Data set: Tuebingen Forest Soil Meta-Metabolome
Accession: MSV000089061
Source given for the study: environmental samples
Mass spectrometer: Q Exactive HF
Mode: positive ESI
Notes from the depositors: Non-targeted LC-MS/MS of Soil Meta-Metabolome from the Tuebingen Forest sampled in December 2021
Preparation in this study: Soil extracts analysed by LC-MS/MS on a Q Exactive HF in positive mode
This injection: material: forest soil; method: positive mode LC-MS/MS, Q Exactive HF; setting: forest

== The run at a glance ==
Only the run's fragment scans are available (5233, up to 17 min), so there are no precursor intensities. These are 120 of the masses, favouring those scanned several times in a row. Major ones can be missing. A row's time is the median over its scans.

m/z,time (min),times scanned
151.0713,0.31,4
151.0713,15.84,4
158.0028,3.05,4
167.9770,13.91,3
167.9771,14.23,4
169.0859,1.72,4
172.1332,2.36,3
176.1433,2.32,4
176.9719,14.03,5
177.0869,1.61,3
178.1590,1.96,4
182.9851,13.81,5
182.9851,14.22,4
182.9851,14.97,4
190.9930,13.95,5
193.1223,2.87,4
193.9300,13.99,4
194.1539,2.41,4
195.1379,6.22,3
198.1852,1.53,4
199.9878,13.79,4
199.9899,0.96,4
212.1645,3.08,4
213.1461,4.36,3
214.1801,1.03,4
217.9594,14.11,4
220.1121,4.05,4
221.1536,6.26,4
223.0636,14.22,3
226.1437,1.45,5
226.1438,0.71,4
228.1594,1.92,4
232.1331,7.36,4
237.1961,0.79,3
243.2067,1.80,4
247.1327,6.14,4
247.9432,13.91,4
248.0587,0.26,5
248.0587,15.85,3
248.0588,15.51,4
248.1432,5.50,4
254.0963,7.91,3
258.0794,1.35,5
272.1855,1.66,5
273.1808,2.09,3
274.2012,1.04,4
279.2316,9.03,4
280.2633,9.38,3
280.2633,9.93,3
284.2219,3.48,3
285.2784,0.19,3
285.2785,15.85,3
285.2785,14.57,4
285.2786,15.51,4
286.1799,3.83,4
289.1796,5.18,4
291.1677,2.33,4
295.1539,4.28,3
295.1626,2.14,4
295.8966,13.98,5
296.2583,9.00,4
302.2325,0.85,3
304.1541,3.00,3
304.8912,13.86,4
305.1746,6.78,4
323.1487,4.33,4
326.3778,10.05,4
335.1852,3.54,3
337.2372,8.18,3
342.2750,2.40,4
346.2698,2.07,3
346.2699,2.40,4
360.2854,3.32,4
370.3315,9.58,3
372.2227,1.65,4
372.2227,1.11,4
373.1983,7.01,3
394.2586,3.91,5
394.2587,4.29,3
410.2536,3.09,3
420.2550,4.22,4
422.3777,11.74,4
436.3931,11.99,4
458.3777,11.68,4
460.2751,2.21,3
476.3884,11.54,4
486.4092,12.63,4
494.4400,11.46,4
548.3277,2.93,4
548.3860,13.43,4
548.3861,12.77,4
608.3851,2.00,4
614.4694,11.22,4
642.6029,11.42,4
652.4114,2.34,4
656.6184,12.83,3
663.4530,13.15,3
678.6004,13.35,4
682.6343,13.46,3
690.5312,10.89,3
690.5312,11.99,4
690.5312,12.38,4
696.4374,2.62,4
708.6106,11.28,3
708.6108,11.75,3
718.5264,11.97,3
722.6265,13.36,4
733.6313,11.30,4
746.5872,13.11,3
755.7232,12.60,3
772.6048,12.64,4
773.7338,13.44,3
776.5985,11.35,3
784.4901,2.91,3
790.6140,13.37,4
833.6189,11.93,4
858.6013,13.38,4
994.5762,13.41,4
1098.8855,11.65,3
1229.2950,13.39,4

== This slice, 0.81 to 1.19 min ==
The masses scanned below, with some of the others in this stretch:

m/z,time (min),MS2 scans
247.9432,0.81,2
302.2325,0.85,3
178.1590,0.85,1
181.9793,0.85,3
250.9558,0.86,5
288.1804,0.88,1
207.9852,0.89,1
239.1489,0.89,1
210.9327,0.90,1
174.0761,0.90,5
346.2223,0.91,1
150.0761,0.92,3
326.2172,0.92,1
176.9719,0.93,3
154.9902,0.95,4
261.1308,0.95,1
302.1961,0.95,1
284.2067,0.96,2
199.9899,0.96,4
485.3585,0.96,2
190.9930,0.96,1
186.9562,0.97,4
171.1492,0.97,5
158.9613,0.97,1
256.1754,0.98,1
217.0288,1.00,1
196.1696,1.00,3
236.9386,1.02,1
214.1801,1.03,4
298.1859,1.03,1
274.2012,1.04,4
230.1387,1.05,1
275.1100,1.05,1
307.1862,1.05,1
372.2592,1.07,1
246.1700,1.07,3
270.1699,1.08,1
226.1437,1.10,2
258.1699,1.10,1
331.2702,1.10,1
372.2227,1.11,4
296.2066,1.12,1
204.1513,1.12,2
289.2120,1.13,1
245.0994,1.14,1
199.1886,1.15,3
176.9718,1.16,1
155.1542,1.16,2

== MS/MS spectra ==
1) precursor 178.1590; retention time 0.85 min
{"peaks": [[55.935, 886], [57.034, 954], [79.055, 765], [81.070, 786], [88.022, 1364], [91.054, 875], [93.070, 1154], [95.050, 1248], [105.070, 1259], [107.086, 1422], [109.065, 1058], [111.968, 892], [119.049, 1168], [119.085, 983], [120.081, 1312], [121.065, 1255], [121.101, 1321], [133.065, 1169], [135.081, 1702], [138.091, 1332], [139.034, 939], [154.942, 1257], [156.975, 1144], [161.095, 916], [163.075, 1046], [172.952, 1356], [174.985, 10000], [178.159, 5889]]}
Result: Best ion formula, uncertain: C12H20N+. A better scan would help confirm this. Much of the strong signal is not assigned to this ion.

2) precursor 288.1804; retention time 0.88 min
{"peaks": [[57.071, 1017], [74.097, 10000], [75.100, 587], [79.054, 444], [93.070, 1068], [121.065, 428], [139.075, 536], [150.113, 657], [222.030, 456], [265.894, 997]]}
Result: The ion is C14H26NO5+.

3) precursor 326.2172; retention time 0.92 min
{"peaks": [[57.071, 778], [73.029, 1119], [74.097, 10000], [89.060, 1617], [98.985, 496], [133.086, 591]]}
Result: Assigned ions: 89.060 C4H9O2+, 74.097 C4H12N+, 73.029 C3H5O2+, 57.071 C4H9+. Best ion formula, uncertain: C14H32NO7+.

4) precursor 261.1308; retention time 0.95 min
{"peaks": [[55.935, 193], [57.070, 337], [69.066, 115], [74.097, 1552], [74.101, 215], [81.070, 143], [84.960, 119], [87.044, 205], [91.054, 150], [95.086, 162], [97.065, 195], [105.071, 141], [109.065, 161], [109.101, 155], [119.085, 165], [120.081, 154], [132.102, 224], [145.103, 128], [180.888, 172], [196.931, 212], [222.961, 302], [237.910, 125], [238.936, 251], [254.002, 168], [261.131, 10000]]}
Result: Best ion formula, uncertain: C10H22NaO6+. Another ion of the same compound would help confirm this.

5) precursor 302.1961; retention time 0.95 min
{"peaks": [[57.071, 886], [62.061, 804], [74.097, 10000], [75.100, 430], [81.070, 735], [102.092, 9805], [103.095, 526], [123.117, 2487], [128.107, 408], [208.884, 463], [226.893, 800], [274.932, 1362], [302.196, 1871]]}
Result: Assigned ions: 123.117 C9H15+, 102.092 C5H12NO+, 74.097 C4H12N+. Best ion formula, uncertain: C15H28NO5+.

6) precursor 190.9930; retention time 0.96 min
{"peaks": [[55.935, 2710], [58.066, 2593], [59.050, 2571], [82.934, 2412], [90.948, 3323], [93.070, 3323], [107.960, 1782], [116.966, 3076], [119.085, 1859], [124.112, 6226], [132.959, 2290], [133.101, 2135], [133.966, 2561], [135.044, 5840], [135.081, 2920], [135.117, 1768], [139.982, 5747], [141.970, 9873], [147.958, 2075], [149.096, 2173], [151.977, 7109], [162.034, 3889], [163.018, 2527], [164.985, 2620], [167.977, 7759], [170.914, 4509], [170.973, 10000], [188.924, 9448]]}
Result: Reads as inorganic or metal-containing ion.

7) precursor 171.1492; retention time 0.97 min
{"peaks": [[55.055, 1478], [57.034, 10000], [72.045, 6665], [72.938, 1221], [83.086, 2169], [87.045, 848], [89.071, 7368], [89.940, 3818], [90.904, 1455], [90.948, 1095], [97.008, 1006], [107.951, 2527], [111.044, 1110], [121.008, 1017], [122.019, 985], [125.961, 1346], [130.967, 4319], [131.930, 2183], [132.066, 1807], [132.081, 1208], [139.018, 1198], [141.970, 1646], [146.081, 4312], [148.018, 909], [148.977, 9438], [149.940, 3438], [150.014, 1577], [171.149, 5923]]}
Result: Ion C9H19N2O+, likely [M+H]+ of C9H18N2O; structure open. Much of the strong signal is not assigned to this ion.

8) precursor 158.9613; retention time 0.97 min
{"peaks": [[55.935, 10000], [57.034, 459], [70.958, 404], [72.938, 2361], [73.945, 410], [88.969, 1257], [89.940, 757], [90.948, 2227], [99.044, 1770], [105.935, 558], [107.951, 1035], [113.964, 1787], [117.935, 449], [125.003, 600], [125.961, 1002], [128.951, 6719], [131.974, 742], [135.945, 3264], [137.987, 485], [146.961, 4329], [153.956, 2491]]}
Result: Reads as salt cluster ion.

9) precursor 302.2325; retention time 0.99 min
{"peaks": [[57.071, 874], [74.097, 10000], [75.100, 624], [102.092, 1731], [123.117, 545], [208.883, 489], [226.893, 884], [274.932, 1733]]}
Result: The ion is C16H32NO4+.

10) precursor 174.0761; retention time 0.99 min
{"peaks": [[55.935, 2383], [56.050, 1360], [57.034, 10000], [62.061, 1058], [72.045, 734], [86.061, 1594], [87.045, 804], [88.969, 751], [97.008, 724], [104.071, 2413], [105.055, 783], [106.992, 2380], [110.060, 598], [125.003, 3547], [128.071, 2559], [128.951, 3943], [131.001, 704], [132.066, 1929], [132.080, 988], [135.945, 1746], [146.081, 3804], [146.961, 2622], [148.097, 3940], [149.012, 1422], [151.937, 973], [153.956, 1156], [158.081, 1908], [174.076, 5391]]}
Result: Best ion formula, uncertain: C7H12NO4+.

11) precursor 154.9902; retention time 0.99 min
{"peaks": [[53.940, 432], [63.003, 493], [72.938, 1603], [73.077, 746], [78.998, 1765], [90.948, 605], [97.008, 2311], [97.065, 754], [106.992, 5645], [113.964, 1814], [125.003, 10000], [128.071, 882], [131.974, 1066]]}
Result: Reads as iron adduct ion (FeC4H7N2O+). A better scan would help confirm this.

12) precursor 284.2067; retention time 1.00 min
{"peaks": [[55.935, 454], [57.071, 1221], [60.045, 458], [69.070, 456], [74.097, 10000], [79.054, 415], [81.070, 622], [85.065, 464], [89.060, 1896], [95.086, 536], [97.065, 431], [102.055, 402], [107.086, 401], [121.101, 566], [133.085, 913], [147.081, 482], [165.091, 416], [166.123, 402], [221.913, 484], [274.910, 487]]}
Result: Assigned product ions: 147.081 C10H11O+, 95.086 C7H11+, 89.060 C4H9O2+, 85.065 C5H9O+, 81.070 C6H9+, 57.071 C4H9+. Best ion formula, uncertain: C12H30NO6+.

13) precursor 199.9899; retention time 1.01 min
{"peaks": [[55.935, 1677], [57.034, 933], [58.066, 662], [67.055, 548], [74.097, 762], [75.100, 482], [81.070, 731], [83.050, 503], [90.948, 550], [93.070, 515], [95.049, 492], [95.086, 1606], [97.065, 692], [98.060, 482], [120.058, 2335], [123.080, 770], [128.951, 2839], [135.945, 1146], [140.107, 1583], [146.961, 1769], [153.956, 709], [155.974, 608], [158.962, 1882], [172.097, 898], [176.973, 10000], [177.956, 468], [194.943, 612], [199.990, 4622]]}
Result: Reads as inorganic or metal-containing ion. A better scan would help confirm this.

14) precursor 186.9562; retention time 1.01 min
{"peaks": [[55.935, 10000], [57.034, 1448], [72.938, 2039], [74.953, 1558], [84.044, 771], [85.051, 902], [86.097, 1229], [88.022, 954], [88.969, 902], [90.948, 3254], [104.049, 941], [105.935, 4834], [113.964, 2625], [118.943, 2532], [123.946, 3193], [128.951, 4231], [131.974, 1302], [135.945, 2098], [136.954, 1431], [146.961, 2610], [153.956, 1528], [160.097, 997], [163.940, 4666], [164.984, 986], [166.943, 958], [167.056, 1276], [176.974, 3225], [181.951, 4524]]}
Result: Reads as inorganic or metal-containing ion.

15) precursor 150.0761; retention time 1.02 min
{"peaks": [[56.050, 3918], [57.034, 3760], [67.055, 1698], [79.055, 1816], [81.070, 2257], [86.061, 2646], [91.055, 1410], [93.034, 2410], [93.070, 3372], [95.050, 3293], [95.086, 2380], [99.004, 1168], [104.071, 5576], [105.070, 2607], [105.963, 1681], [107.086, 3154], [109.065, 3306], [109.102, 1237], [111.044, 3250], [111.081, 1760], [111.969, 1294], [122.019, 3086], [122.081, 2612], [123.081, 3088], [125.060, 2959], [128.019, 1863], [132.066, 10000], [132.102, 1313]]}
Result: Ion C5H12NO4+, likely [M+H]+ of C5H11NO4; structure open. Much of the strong signal is not assigned to this ion.

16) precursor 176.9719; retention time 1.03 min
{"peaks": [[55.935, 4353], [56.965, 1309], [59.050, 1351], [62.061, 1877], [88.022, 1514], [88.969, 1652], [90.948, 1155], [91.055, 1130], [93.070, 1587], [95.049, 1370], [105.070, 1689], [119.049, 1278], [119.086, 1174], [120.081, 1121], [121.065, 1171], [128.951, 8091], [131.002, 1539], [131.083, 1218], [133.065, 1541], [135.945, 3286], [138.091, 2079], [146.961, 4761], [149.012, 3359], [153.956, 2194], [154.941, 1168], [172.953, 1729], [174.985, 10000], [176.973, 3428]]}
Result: Reads as iron adduct ion (FeC4H6N2ONa+).

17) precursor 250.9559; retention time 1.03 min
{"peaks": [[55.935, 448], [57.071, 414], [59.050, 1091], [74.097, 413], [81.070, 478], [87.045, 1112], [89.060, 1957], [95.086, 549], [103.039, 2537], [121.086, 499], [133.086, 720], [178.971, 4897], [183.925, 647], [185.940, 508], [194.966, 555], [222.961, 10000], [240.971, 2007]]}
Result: Reads as inorganic or metal-containing ion.

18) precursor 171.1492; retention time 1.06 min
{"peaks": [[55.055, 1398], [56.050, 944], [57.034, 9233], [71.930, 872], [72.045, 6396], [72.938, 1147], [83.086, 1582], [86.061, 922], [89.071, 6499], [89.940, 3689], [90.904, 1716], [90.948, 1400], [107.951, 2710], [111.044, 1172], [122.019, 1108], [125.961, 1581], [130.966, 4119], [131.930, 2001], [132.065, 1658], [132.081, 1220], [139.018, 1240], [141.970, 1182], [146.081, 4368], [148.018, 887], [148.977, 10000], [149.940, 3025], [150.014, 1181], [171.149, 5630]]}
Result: Ion C9H19N2O+, likely [M+H]+ of C9H18N2O; structure open. Much of the strong signal is not assigned to this ion.

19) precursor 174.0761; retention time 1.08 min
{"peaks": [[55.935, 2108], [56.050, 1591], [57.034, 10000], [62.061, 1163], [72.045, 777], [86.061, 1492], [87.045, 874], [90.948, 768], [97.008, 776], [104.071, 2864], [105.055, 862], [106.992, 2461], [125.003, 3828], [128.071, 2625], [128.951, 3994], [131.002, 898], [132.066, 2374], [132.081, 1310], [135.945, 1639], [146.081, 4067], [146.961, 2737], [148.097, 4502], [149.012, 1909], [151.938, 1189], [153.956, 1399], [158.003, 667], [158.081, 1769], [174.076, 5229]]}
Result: Fragment formulas: 146.081 C6H12NO3+, 57.034 C3H5O+. Best ion formula, uncertain: C7H12NO4+.

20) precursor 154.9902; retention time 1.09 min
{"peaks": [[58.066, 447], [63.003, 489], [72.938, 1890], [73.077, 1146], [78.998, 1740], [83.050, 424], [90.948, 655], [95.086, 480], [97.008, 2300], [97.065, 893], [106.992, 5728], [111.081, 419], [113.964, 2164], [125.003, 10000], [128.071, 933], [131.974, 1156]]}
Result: Reads as iron adduct ion (FeC4H7N2O+). A better scan would help confirm this.

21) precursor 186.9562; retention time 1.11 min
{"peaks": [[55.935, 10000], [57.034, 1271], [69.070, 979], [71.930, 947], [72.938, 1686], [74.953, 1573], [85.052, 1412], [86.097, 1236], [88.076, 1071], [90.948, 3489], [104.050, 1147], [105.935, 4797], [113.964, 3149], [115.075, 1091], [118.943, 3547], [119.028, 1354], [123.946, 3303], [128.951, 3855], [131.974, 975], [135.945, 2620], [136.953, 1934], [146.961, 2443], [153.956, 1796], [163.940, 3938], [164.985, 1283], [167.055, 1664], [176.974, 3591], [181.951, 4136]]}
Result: Reads as inorganic or metal-containing ion.

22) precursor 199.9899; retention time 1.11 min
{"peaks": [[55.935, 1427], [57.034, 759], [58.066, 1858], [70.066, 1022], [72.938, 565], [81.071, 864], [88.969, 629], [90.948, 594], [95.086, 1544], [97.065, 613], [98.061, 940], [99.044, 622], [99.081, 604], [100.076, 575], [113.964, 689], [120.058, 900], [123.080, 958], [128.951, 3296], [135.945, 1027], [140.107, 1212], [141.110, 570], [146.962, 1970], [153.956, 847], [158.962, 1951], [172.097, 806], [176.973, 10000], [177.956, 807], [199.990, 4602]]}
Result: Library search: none. No confident formula.

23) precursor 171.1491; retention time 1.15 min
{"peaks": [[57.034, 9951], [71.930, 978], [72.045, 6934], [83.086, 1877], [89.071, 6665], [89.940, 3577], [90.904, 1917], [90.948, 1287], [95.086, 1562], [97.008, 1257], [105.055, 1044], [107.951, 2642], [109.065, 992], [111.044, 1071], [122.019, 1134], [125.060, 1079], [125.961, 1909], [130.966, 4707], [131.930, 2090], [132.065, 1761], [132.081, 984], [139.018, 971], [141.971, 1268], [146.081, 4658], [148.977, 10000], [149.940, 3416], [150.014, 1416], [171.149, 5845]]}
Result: Peaks explained: 89.071 C3H9N2O+, 83.086 C6H11+, 72.045 C3H6NO+, 57.034 C3H5O+. Ion C9H19N2O+, likely [M+H]+ of C9H18N2O; structure open. Much of the strong signal is not assigned to this ion.

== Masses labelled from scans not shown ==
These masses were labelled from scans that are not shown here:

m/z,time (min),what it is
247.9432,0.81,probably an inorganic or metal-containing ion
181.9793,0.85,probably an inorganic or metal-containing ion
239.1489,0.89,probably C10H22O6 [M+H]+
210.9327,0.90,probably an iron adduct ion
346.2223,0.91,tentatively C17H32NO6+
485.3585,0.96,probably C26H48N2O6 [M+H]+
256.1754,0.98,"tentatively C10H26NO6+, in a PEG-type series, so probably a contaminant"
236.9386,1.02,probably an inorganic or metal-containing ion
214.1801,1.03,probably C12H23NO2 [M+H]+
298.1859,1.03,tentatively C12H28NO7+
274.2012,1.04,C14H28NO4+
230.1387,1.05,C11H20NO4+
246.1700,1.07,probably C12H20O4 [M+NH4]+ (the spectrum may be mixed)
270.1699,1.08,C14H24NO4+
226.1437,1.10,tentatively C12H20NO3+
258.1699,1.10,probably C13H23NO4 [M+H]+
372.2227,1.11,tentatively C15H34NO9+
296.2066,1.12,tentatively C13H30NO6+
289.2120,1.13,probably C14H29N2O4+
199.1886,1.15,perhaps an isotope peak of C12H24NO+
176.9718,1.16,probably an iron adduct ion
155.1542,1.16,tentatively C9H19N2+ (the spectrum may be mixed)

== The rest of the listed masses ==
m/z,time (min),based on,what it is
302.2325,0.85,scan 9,C16H32NO4+
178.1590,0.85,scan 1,tentatively C12H20N+ (the spectrum may be mixed)
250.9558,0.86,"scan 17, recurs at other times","probably an inorganic or metal-containing ion (perhaps background, or a peak's tail)"
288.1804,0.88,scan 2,C14H26NO5+
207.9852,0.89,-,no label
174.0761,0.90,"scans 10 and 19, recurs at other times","tentatively C7H12NO4+ (perhaps background, or a peak's tail)"
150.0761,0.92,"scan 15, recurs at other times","probably C5H11NO4 [M+H]+ (the spectrum may be mixed) (perhaps background, or a peak's tail)"
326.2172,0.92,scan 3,"tentatively C14H32NO7+, in a PEG-type series, so probably a contaminant"
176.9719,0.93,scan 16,probably an iron adduct ion
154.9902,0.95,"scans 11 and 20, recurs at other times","probably an iron adduct ion (perhaps background, or a peak's tail)"
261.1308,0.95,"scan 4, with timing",probably [M+Na]+ of the molecule that gives 239.1489 (C10H22O6)
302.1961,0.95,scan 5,tentatively C15H28NO5+
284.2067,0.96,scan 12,tentatively C12H30NO6+
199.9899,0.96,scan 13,probably an inorganic or metal-containing ion
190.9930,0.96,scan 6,probably an inorganic or metal-containing ion
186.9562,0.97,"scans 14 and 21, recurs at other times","probably an inorganic or metal-containing ion (perhaps background, or a peak's tail)"
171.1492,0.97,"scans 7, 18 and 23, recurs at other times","probably C9H18N2O [M+H]+ (the spectrum may be mixed) (perhaps background, or a peak's tail)"
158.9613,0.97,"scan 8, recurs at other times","probably a salt cluster ion (perhaps background, or a peak's tail)"
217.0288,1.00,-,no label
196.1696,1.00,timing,probably [M+H-H2O]+ of the molecule that gives 214.1801 (C12H23NO2)
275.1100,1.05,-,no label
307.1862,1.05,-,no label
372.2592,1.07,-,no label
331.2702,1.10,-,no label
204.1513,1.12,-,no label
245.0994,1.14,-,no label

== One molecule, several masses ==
- At 0.89 min, 2 masses probably come from one molecule, C10H22O6: 239.1489 [M+H]+ and 261.1308 [M+Na]+.
- At 1.03 min, 2 masses probably come from one molecule, C12H23NO2: 214.1801 [M+H]+ and 196.1696 [M+H-H2O]+.